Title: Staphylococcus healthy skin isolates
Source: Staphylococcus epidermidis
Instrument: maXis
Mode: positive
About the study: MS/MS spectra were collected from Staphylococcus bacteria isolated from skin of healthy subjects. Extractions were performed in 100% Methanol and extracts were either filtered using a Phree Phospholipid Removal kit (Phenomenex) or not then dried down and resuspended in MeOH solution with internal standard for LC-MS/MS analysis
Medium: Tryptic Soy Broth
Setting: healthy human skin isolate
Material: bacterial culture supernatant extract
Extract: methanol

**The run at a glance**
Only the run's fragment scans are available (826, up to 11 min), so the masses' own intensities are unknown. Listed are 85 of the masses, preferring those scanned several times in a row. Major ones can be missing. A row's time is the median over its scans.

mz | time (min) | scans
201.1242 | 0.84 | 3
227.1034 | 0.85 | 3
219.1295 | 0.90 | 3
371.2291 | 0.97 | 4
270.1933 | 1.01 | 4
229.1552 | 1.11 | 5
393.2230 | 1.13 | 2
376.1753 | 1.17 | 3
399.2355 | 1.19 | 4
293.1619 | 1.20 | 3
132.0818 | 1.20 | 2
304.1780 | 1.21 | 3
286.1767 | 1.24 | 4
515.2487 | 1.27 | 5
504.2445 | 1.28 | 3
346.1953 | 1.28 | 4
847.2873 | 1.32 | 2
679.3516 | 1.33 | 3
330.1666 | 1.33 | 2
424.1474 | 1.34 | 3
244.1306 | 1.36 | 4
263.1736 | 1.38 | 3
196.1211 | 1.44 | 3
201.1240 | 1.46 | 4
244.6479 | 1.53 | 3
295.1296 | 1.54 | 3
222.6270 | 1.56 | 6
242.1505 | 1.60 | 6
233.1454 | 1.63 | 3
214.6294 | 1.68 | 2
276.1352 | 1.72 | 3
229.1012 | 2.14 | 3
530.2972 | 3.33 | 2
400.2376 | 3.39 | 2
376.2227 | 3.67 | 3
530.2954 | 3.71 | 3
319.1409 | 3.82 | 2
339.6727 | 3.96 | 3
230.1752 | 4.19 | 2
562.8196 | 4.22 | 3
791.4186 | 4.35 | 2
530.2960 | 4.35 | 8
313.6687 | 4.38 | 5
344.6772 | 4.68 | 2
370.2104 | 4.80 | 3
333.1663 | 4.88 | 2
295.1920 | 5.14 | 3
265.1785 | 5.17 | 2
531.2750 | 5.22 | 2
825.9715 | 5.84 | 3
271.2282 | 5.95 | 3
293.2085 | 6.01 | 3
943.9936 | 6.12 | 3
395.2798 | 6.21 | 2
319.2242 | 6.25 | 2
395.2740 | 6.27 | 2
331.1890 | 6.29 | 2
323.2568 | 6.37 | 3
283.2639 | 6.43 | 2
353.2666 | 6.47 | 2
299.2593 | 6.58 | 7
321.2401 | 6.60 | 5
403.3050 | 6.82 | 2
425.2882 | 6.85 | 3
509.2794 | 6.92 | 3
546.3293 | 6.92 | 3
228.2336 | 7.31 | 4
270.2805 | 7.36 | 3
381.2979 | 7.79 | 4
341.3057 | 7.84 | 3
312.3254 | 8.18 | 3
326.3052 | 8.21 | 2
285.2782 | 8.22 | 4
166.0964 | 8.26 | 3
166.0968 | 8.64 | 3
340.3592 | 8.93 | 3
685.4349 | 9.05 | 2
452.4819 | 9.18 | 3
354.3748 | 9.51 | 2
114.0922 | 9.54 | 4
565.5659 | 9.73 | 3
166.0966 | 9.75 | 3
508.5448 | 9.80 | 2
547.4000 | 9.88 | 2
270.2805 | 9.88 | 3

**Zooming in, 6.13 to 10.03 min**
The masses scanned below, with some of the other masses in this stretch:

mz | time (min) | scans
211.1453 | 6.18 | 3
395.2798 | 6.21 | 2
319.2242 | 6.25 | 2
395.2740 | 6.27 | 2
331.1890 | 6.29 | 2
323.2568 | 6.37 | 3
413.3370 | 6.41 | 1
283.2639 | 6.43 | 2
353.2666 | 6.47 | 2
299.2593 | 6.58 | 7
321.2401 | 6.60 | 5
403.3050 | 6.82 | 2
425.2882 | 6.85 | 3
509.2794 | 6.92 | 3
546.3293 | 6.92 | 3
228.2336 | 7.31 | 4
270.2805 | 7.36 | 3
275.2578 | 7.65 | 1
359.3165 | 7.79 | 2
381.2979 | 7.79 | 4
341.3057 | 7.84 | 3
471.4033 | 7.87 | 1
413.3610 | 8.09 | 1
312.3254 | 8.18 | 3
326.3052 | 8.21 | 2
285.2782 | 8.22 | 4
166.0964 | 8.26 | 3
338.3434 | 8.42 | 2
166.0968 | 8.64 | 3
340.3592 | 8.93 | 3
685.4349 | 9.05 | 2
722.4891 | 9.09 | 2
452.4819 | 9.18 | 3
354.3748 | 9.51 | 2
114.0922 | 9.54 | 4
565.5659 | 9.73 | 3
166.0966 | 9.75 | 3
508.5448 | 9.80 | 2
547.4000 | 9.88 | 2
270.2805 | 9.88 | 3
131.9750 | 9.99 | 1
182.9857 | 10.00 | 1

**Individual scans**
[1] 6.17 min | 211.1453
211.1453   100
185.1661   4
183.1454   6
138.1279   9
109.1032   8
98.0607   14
Tentative composition C11H19N2O2+.
Chance of each structure for C11H18N2O2 [M+H]+: 34% Cyclo(proline-leucine), CC(C)CC1NC(=O)C2CCCN2C1=O; 66% something else
Annotated peaks: 211.1453 C11H19N2O2+ (precursor); 138.1279 C9H16N+ (loss of C2H3NO2); 98.0607 C5H8NO+ (loss of C6H11NO)

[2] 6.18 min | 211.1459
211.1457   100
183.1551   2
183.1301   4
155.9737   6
Ion formula C11H19N2O2+; adduct and structure open. A better scan would help confirm this.

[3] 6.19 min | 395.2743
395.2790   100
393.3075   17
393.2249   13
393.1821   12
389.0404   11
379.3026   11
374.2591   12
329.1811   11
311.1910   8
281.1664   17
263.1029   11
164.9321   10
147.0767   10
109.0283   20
Tentative composition C21H40NaO5+. This ion alone may not settle the call. Some main peaks are unassigned, so the spectrum may be mixed.

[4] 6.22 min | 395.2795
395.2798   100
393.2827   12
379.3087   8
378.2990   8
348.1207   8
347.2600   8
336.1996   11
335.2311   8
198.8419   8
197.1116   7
Tentative composition C21H40NaO5+. This ion alone may not settle the call.

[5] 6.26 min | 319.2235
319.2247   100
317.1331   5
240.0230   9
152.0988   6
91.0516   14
Tentative composition C18H32NaO3+.

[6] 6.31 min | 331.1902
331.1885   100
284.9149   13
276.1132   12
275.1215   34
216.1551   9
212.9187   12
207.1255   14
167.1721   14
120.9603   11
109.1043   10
Tentative composition C20H27O4+. A better scan would help confirm this. Some main peaks are unassigned, so the spectrum may be mixed.

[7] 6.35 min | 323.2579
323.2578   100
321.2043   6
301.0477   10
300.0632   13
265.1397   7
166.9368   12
Tentative composition C20H35O3+. A better scan would help confirm this.

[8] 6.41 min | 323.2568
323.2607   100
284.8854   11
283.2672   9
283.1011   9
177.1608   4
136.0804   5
Tentative composition C20H35O3+. A better scan would help confirm this.

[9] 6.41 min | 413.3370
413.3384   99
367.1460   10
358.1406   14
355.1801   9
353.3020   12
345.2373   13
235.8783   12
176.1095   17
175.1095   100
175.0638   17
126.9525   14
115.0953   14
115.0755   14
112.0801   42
Ion formula C23H45N2O4+; adduct and structure open. A better scan would help confirm this.

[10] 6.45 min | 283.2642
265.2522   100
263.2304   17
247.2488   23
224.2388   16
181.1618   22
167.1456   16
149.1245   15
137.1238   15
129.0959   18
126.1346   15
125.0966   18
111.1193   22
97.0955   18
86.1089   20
Tentative composition C18H35O2+. Some main peaks are unassigned, so the spectrum may be mixed.

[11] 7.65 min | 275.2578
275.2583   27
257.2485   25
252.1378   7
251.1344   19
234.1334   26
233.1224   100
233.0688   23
Tentative composition C16H35O3+. This ion alone may not settle the call. Some main peaks are unassigned, so the spectrum may be mixed.

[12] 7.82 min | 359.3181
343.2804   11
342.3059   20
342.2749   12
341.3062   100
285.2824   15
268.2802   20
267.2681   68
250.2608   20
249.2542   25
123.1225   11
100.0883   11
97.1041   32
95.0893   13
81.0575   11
Likely formula C21H42O4 ([M+H]+, ion C21H43O4+).
Annotated peaks: 343.2804 C20H39O4+ (loss of CH4); 341.3062 C21H41O3+ (loss of H2O); 267.2681 C18H35O+ (loss of C3H8O3)

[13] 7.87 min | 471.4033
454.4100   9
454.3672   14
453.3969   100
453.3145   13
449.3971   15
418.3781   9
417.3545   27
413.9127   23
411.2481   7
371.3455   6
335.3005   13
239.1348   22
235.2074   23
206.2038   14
Neutral losses: H2O to 453.3969. Ranked ion formulas (unconfirmed): C28H55O5+ 0.34. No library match.

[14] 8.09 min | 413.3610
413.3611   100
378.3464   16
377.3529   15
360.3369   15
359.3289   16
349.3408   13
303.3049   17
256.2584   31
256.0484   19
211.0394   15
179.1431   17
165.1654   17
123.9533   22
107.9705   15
Neutral losses: 3 H2O to 359.3289. Fragments with one fitting formula: 165.1654 C12H21+. Formula: undetermined. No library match.

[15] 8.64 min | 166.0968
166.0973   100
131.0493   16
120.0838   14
Tentative composition C8H12N3O+. A better scan would help confirm this.

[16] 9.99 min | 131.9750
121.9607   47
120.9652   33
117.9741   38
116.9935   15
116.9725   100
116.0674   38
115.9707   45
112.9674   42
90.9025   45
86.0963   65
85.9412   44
Reads as inorganic or metal-containing ion. A better scan would help confirm this.

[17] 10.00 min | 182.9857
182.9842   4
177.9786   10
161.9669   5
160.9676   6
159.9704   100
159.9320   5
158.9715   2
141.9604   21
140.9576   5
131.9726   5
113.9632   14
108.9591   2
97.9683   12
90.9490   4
Reads as inorganic or metal-containing ion.

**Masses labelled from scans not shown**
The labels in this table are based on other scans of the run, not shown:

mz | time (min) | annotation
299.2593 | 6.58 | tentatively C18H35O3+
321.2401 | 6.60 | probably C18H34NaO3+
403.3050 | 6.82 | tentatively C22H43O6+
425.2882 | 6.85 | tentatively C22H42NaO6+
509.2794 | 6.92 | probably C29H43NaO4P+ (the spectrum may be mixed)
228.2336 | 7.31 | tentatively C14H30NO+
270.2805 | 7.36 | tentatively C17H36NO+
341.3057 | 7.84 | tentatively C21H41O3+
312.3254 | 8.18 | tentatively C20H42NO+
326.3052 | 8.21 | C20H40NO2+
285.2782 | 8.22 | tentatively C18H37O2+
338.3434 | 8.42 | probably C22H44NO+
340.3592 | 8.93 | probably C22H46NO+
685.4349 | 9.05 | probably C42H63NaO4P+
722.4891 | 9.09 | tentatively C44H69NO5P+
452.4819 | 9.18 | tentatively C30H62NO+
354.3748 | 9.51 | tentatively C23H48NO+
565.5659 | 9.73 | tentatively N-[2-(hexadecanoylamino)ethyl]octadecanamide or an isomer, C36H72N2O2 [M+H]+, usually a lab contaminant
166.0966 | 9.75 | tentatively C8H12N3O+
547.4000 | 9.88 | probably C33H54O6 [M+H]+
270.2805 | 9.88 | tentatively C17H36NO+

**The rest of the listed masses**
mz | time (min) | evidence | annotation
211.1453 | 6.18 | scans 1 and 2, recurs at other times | tentatively C11H19N2O2+ (perhaps background, or a peak's tail)
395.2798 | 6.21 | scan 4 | tentatively C21H40NaO5+
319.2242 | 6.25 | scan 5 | tentatively C18H32NaO3+
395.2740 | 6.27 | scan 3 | tentatively C21H40NaO5+ (the spectrum may be mixed)
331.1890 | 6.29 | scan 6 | tentatively C20H27O4+ (the spectrum may be mixed)
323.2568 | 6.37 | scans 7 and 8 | tentatively C20H35O3+
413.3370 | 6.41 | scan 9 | probably C23H45N2O4+
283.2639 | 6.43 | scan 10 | tentatively C18H35O2+ (the spectrum may be mixed)
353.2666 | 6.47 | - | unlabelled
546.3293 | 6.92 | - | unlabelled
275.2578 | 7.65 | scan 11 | tentatively C16H35O3+ (the spectrum may be mixed)
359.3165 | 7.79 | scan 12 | probably C21H42O4 [M+H]+
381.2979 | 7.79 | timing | probably [M+Na]+ of the molecule that gives 359.3165 (C21H42O4)
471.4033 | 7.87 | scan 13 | unlabelled
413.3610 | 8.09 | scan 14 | unlabelled
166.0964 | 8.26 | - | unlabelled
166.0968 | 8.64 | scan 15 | tentatively C8H12N3O+
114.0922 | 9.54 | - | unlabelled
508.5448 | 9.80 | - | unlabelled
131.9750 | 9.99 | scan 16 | probably an inorganic or metal-containing ion
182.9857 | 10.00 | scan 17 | probably an inorganic or metal-containing ion

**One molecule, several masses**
- At 7.79 min, 2 masses probably come from one molecule, C21H42O4: 359.3165 [M+H]+ and 381.2979 [M+Na]+.